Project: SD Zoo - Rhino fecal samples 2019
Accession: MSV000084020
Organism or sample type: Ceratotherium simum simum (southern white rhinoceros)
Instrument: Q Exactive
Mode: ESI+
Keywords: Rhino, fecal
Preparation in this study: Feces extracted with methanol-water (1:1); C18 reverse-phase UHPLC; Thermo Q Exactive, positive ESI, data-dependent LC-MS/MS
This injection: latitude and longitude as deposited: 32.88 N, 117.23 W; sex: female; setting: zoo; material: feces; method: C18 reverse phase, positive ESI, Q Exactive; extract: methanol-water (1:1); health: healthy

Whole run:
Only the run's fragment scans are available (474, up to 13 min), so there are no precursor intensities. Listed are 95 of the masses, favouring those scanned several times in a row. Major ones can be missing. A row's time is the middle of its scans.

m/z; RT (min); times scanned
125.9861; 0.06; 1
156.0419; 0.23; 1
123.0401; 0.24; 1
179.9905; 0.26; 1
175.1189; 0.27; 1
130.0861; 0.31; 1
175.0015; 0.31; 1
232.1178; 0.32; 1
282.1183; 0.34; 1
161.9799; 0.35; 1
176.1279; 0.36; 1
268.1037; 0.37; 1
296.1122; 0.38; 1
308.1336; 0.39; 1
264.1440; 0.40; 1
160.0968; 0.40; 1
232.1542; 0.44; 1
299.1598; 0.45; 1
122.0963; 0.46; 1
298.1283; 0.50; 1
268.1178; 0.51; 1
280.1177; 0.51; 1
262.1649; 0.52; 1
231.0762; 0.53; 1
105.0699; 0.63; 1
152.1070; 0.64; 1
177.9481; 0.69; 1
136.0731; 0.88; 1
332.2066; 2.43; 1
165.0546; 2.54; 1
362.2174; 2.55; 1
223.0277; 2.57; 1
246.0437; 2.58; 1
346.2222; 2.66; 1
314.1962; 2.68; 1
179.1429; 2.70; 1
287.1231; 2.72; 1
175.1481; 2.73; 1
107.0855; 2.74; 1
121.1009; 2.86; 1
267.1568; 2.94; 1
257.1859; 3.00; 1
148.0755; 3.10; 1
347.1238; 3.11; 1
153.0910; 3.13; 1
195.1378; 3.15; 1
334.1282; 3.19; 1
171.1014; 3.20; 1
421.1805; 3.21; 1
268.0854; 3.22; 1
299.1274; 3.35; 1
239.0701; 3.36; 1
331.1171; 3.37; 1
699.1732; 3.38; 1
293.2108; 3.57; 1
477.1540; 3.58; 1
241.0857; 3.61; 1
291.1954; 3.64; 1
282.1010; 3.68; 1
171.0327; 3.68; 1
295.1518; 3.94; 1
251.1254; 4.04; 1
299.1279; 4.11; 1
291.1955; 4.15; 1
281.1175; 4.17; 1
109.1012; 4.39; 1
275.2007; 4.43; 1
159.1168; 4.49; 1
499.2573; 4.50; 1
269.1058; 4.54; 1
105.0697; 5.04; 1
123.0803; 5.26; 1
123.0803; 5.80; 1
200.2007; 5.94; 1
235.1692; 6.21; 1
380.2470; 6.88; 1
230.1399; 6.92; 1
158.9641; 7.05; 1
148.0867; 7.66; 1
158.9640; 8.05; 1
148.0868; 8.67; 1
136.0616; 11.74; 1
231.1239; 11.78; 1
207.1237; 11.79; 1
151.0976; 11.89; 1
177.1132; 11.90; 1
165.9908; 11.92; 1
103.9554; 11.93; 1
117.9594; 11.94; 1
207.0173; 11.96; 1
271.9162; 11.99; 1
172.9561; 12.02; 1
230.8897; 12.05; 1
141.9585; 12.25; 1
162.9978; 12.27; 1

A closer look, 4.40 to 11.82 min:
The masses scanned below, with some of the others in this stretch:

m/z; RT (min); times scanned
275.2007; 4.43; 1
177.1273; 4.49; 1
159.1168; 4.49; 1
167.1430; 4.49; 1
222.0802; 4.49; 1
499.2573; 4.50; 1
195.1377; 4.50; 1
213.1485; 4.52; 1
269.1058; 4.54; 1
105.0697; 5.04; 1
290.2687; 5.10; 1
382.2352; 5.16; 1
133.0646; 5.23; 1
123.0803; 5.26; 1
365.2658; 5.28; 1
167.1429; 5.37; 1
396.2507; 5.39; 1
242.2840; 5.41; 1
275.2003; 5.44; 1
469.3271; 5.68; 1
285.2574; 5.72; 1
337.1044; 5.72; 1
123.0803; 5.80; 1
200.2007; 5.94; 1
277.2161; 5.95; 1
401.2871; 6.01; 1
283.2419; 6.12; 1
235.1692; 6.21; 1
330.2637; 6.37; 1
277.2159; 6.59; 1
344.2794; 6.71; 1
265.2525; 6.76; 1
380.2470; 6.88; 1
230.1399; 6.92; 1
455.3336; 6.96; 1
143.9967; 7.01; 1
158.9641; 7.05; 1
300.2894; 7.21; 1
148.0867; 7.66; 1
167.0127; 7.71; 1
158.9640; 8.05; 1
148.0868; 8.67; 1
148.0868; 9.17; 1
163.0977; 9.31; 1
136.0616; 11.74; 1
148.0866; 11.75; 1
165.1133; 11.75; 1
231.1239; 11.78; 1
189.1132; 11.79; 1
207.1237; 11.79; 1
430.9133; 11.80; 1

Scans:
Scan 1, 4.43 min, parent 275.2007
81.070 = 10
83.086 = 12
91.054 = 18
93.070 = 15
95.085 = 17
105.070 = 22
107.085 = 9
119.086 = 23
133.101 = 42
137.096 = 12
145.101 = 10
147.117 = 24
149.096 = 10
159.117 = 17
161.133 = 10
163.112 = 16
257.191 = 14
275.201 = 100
Ion formula C18H27O2+; adduct and structure open. Class: Fatty Acyls.
Peak assignments:
- 275.201: C18H27O2+ precursor
- 257.191: C18H25O+ (H2O lost)
- 163.112: C11H15O+
- 161.133: C12H17+
- 159.117: C12H15+
- 149.096: C10H13O+
- 147.117: C11H15+
- 145.101: C11H13+
- 137.096: C9H13O+
- 133.101: C10H13+
- 119.086: C9H11+
- 107.085: C8H11+
- 105.070: C8H9+
- 95.085: C7H11+
- 93.070: C7H9+
- 91.054: C7H7+
- 83.086: C6H11+
- 81.070: C6H9+

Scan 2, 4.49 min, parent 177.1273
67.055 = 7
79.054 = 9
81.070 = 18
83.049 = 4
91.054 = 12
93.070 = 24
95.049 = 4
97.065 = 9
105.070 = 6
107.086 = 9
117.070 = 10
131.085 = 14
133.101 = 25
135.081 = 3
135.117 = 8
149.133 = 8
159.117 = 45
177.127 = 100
Ion formula C12H17O+; adduct and structure open.
Peak assignments:
- 177.127: C12H17O+ precursor
- 159.117: C12H15+ (H2O lost)
- 149.133: C11H17+ (CO lost)
- 135.117: C10H15+ (C2H2O lost)
- 135.081: C9H11O+ (C3H6 lost)
- 133.101: C10H13+ (C2H4O lost)
- 131.085: C10H11+ (C2H6O lost)
- 117.070: C9H9+ (C3H8O lost)
- 107.086: C8H11+ (C4H6O lost)
- 105.070: C8H9+ (C4H8O lost)
- 97.065: C6H9O+ (C6H8 lost)
- 95.049: C6H7O+ (C6H10 lost)
- 93.070: C7H9+ (C5H8O lost)
- 91.054: C7H7+ (C5H10O lost)
- 83.049: C5H7O+ (C7H10 lost)
- 81.070: C6H9+ (C6H8O lost)
- 79.054: C6H7+ (C6H10O lost)
- 67.055: C5H7+

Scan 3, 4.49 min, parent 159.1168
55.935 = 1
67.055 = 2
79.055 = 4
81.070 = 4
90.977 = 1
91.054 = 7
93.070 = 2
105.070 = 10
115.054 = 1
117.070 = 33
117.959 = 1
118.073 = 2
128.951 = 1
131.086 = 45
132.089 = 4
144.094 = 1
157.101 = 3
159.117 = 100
Ion formula C12H15+; adduct and structure open.
Peak assignments:
- 159.117: C12H15+ precursor
- 131.086: C10H11+ (C2H4 lost)
- 117.070: C9H9+ (C3H6 lost)
- 105.070: C8H9+ (C4H6 lost)
- 91.054: C7H7+ (C5H8 lost)
- 81.070: C6H9+ (C6H6 lost)
- 79.055: C6H7+ (C6H8 lost)
- 67.055: C5H7+ (C7H8 lost)

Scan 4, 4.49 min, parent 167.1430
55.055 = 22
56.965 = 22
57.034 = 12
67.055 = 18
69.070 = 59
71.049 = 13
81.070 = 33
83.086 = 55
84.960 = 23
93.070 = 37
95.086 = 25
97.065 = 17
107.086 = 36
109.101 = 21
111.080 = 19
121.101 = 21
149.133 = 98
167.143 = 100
Ion formula C11H19O+; adduct and structure open.
Peak assignments:
- 167.143: C11H19O+ precursor
- 149.133: C11H17+ (H2O lost)
- 121.101: C9H13+ (C2H6O lost)
- 111.080: C7H11O+ (C4H8 lost)
- 109.101: C8H13+ (C3H6O lost)
- 107.086: C8H11+ (C3H8O lost)
- 97.065: C6H9O+ (C5H10 lost)
- 95.086: C7H11+ (C4H8O lost)
- 93.070: C7H9+ (C4H10O lost)
- 83.086: C6H11+ (C5H8O lost)
- 81.070: C6H9+ (C5H10O lost)
- 71.049: C4H7O+ (C7H12 lost)
- 69.070: C5H9+ (C6H10O lost)
- 67.055: C5H7+
- 57.034: C3H5O+
- 55.055: C4H7+

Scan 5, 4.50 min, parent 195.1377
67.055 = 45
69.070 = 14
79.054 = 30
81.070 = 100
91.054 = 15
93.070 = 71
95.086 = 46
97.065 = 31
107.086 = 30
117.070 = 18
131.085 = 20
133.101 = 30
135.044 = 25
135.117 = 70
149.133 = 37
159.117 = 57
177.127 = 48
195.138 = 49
Ion formula C12H19O2+; adduct and structure open.
Peak assignments:
- 195.138: C12H19O2+ precursor
- 177.127: C12H17O+ (H2O lost)
- 159.117: C12H15+ (2 H2O lost)
- 149.133: C11H17+ (CH2O2 lost)
- 135.117: C10H15+ (C2H4O2 lost)
- 133.101: C10H13+ (C2H6O2 lost)
- 131.085: C10H11+
- 117.070: C9H9+
- 107.086: C8H11+ (C4H8O2 lost)
- 97.065: C6H9O+ (C6H10O lost)
- 95.086: C7H11+
- 93.070: C7H9+
- 91.054: C7H7+
- 81.070: C6H9+
- 79.054: C6H7+
- 69.070: C5H9+
- 67.055: C5H7+

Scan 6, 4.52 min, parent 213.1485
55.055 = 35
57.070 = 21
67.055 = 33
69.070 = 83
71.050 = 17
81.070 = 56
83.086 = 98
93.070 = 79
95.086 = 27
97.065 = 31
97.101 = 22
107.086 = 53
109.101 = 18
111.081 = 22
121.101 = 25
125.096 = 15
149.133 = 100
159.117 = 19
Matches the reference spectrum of Dodecanedioic acid. Formula C12H22O4, ion [M+H-H2O]+, structure C(CCCCCC(=O)O)CCCCC(=O)O. In shorthand, FA 12:1;O2. Chain isomers are possible.
Peak assignments:
- 159.117: C12H15+ (3 H2O lost)
- 149.133: C11H17+ (CH2O2 + H2O lost)
- 125.096: C8H13O+ (C4H8O2 lost)
- 121.101: C9H13+ (C3H8O3 lost)
- 111.081: C7H11O+
- 109.101: C8H13+
- 107.086: C8H11+
- 97.101: C7H13+
- 97.065: C6H9O+
- 95.086: C7H11+
- 93.070: C7H9+
- 83.086: C6H11+
- 81.070: C6H9+
- 71.050: C4H7O+
- 69.070: C5H9+
- 67.055: C5H7+
- 57.070: C4H9+
- 55.055: C4H7+

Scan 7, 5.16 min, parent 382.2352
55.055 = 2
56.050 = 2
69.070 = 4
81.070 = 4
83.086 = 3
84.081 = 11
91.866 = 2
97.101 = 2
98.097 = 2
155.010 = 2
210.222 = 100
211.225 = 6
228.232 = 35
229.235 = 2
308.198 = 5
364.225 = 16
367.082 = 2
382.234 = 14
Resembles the [M+H]+ spectrum of LPE O-16:1 (m/z 438.2979); the precursor differs by -C4H8. That gives C17H36NO6P ([M+H]+). Most simply C4H8 fewer (shorter chain), position undetermined. Treat the relationship as a lead only.
Peak assignments:
- 382.234: C17H37NO6P+ precursor
- 364.225: C17H35NO5P+ (H2O lost)
- 308.198: C14H31NO4P+ (C3H6O2 lost)
- 228.232: C14H30NO+
- 210.222: C14H28N+
- 155.010: C3H8O5P+
- 98.097: C6H12N+
- 97.101: C7H13+
- 84.081: C5H10N+
- 83.086: C6H11+
- 81.070: C6H9+
- 69.070: C5H9+
- 55.055: C4H7+

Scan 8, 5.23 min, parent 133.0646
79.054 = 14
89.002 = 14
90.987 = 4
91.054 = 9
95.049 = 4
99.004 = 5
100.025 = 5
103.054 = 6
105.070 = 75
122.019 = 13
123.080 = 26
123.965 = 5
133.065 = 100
Ion formula C9H9O+; adduct and structure open. Class: Benzene and substituted derivatives.
Peak assignments:
- 133.065: C9H9O+ precursor
- 105.070: C8H9+ (CO lost)
- 103.054: C8H7+ (CH2O lost)
- 95.049: C6H7O+ (C3H2 lost)
- 91.054: C7H7+ (C2H2O lost)
- 79.054: C6H7+ (C3H2O lost)

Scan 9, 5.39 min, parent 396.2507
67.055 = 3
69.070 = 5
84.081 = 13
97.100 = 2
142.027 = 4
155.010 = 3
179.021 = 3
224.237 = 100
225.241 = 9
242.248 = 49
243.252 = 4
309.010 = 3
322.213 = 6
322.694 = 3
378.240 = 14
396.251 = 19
Level 3: related to LPE O-16:1, with -C3H6 (-42.0470 Da). So [M+H]+ of C18H38NO6P. Likely change: C3H6 fewer (shorter chain). Treat the relationship as a lead only.
Peak assignments:
- 396.251: C18H39NO6P+ precursor
- 378.240: C18H37NO5P+ (H2O lost)
- 242.248: C15H32NO+
- 224.237: C15H30N+
- 155.010: C3H8O5P+
- 142.027: C2H9NO4P+
- 97.100: C7H13+
- 84.081: C5H10N+
- 69.070: C5H9+

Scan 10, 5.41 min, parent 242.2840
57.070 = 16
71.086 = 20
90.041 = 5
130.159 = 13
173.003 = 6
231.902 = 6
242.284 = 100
Ion formula C16H36N+; adduct and structure open. Class: Organonitrogen compounds.
Peak assignments:
- 242.284: C16H36N+ precursor
- 130.159: C8H20N+
- 71.086: C5H11+
- 57.070: C4H9+

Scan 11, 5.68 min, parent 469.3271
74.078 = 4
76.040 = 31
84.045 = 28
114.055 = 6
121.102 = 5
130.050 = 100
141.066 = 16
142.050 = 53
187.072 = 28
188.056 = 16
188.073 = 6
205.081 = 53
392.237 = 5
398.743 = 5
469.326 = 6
C25H45N2O6+; most likely C25H44N2O6 as [M+H]+. No structure assigned. Class: Carboxylic acids and derivatives.
Peak assignments:
- 469.326: C25H45N2O6+ precursor
- 205.081: C7H13N2O5+
- 188.056: C7H10NO5+
- 187.072: C7H11N2O4+
- 142.050: C6H8NO3+
- 141.066: C6H9N2O2+
- 130.050: C5H8NO3+
- 121.102: C9H13+
- 114.055: C5H8NO2+
- 84.045: C4H6NO+
- 76.040: C2H6NO2+

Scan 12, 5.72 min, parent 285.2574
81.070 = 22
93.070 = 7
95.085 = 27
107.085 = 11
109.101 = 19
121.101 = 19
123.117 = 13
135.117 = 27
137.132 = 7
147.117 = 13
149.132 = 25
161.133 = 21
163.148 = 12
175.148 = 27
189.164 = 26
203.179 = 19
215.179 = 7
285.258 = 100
Ion formula C21H33+; adduct and structure open.
Peak assignments:
- 285.258: C21H33+ precursor
- 215.179: C16H23+ (C5H10 lost)
- 203.179: C15H23+ (C6H10 lost)
- 189.164: C14H21+ (C7H12 lost)
- 175.148: C13H19+
- 163.148: C12H19+
- 161.133: C12H17+
- 149.132: C11H17+
- 147.117: C11H15+
- 137.132: C10H17+
- 135.117: C10H15+
- 123.117: C9H15+
- 121.101: C9H13+
- 109.101: C8H13+
- 107.085: C8H11+
- 95.085: C7H11+
- 93.070: C7H9+
- 81.070: C6H9+

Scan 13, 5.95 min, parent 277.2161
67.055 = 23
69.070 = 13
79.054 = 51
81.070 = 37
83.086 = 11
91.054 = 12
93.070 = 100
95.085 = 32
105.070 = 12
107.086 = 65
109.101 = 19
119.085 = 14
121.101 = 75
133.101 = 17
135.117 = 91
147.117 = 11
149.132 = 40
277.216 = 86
Ion formula C18H29O2+; adduct and structure open.
Peak assignments:
- 277.216: C18H29O2+ precursor
- 149.132: C11H17+
- 147.117: C11H15+
- 135.117: C10H15+
- 133.101: C10H13+
- 121.101: C9H13+
- 119.085: C9H11+
- 109.101: C8H13+
- 107.086: C8H11+
- 105.070: C8H9+
- 95.085: C7H11+
- 93.070: C7H9+
- 91.054: C7H7+
- 83.086: C6H11+
- 81.070: C6H9+
- 79.054: C6H7+
- 69.070: C5H9+
- 67.055: C5H7+

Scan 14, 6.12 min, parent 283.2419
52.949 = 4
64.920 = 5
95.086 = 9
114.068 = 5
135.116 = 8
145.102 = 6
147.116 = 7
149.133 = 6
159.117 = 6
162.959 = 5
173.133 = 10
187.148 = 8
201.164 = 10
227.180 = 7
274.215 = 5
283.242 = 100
Ion formula C21H31+; adduct and structure open.
Chance of each structure:
- C=CC1CCC2C3C(O)CC4CC(O)CCC4(C)C3CCC12C as [M+H-2H2O]+, p=0.23
- C=CC1CCC2C3CCC4CC(O)CCC4(C)C3CC(O)C12C as [M+H-2H2O]+, p=0.13
- 3alpha-hydroxy-5alpha-pregnan-20-one, CC(=O)C1CCC2C3CCC4CC(O)CCC4(C)C3CCC12C as [M+H-2H2O]+, p=0.09
- C=C1C=C2C=CC3C(CCC4(C)C(C)CCC34)C2(C)CC1 as [M+H]+, p=0.05
- not listed, p=0.50
Peak assignments:
- 283.242: C21H31+ precursor
- 227.180: C17H23+ (C4H8 lost)
- 201.164: C15H21+ (C6H10 lost)
- 187.148: C14H19+ (C7H12 lost)
- 173.133: C13H17+
- 159.117: C12H15+
- 149.133: C11H17+
- 147.116: C11H15+
- 145.102: C11H13+
- 135.116: C10H15+
- 95.086: C7H11+

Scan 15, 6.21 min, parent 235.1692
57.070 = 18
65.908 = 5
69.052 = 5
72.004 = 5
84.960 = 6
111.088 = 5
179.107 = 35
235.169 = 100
C15H23O2+; most likely C15H22O2 as [M+H]+. No structure assigned.
Chance of each structure for C15H22O2 [M+H]+:
- 3,5-Ditert-butyl-4-hydroxybenzaldehyde, CC(C)(C)c1cc(C=O)cc(C(C)(C)C)c1O, p=0.47
- 3,5-Di-tert-butylsalicylaldehyde, CC(C)(C)c1cc(C=O)c(O)c(C(C)(C)C)c1, p=0.07
- butan-2-yl 4-tert-butylbenzoate, CCC(C)OC(=O)c1ccc(C(C)(C)C)cc1, p=0.04
- not listed, p=0.42
Peak assignments:
- 235.169: C15H23O2+ precursor
- 179.107: C11H15O2+ (C4H8 lost)
- 57.070: C4H9+

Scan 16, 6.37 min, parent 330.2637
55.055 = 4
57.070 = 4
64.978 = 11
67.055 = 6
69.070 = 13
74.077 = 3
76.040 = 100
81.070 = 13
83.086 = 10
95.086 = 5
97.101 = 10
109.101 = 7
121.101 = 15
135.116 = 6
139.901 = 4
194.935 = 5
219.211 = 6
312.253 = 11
Level 2: 3-hydroxyhexadecanoyl glycine | C18H35NO4 | [M+H]+ | CCCCCCCCCCCCCC(O)CC(=O)NCC(=O)O Chain isomers are possible. (Carboxylic acids and derivatives).
Peak assignments:
- 312.253: C18H34NO3+ (H2O lost)
- 219.211: C16H27+
- 135.116: C10H15+
- 121.101: C9H13+
- 109.101: C8H13+
- 97.101: C7H13+
- 95.086: C7H11+
- 83.086: C6H11+
- 81.070: C6H9+
- 76.040: C2H6NO2+
- 69.070: C5H9+
- 67.055: C5H7+
- 57.070: C4H9+
- 55.055: C4H7+

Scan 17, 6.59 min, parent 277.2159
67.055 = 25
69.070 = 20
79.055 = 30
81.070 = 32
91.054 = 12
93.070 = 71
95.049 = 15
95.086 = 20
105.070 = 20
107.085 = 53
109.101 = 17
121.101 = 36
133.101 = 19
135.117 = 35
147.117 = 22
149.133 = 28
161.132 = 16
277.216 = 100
Ion formula C18H29O2+; adduct and structure open.
Peak assignments:
- 277.216: C18H29O2+ precursor
- 161.132: C12H17+
- 149.133: C11H17+
- 147.117: C11H15+
- 135.117: C10H15+
- 133.101: C10H13+
- 121.101: C9H13+
- 109.101: C8H13+
- 107.085: C8H11+
- 105.070: C8H9+
- 95.086: C7H11+
- 95.049: C6H7O+
- 93.070: C7H9+
- 91.054: C7H7+
- 81.070: C6H9+
- 79.055: C6H7+
- 69.070: C5H9+
- 67.055: C5H7+

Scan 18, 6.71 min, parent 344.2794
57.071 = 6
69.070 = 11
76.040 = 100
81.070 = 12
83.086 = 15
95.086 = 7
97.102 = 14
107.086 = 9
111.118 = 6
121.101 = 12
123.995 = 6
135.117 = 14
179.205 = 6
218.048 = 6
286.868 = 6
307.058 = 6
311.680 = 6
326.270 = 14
Ion formula C19H38NO4+; adduct and structure open. Class: Carboxylic acids and derivatives.
Peak assignments:
- 326.270: C19H36NO3+ (H2O lost)
- 135.117: C10H15+
- 121.101: C9H13+
- 111.118: C8H15+
- 107.086: C8H11+
- 97.102: C7H13+
- 95.086: C7H11+
- 83.086: C6H11+
- 81.070: C6H9+
- 76.040: C2H6NO2+
- 69.070: C5H9+
- 57.071: C4H9+

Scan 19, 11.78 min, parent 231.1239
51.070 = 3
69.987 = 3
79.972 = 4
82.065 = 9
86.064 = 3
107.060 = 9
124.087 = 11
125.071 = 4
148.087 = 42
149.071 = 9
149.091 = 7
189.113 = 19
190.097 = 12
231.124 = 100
C12H15N4O+; most likely C12H14N4O as [M+H]+. No structure assigned.
Peak assignments:
- 231.124: C12H15N4O+ precursor
- 190.097: C10H12N3O+ (C2H3N lost)
- 189.113: C10H13N4+ (C2H2O lost)
- 149.071: C8H9N2O+ (C4H6N2 lost)
- 148.087: C8H10N3+ (C4H5NO lost)
- 125.071: C6H9N2O+
- 124.087: C6H10N3+
- 107.060: C6H7N2+
- 82.065: C5H8N+

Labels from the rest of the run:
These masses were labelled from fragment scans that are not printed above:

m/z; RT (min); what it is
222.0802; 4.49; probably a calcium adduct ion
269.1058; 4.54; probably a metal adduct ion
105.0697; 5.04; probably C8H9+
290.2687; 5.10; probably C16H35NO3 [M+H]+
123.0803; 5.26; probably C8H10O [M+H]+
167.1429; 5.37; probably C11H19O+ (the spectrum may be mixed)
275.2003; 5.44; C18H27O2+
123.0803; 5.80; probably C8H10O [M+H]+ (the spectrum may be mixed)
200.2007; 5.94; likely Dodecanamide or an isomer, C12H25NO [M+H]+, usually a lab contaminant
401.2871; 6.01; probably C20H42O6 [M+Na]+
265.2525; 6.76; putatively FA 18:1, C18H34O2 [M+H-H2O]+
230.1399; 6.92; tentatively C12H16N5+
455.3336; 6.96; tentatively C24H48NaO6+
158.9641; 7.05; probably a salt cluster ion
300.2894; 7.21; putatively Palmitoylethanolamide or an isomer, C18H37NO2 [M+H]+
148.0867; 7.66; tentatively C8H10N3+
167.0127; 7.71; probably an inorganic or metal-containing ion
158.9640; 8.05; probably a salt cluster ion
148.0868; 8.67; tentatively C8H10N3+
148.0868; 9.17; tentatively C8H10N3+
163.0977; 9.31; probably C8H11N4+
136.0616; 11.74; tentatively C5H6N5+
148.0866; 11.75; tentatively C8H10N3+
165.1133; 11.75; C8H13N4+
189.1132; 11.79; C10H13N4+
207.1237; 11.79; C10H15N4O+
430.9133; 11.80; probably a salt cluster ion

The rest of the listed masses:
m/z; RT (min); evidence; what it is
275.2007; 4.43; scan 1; C18H27O2+
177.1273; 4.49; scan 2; C12H17O+
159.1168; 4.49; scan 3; C12H15+
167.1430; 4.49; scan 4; C11H19O+
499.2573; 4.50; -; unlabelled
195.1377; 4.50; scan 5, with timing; probably [M+H-2H2O]+ of the molecule that gives 213.1485 (putatively Dodecanedioic acid or an isomer)
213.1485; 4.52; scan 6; putatively Dodecanedioic acid or an isomer, C12H22O4 [M+H-H2O]+
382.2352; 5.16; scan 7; probably C17H36NO6P [M+H]+
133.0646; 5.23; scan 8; C9H9O+
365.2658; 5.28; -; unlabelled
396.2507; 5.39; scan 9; probably C18H38NO6P [M+H]+
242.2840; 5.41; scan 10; C16H36N+
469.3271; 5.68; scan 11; probably C25H44N2O6 [M+H]+
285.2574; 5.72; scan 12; C21H33+
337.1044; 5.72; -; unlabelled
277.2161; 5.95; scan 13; C18H29O2+
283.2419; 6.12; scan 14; C21H31+
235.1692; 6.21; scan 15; probably C15H22O2 [M+H]+
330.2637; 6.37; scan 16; putatively 3-hydroxyhexadecanoyl glycine or an isomer, C18H35NO4 [M+H]+
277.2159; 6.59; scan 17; C18H29O2+
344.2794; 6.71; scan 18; C19H38NO4+
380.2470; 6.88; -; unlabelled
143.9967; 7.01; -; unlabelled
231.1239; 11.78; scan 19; probably C12H14N4O [M+H]+

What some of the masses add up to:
- At 4.52 min, 2 masses probably come from one molecule, putatively Dodecanedioic acid or an isomer (C12H22O4): 213.1485 [M+H-H2O]+ and 195.1377 [M+H-2H2O]+.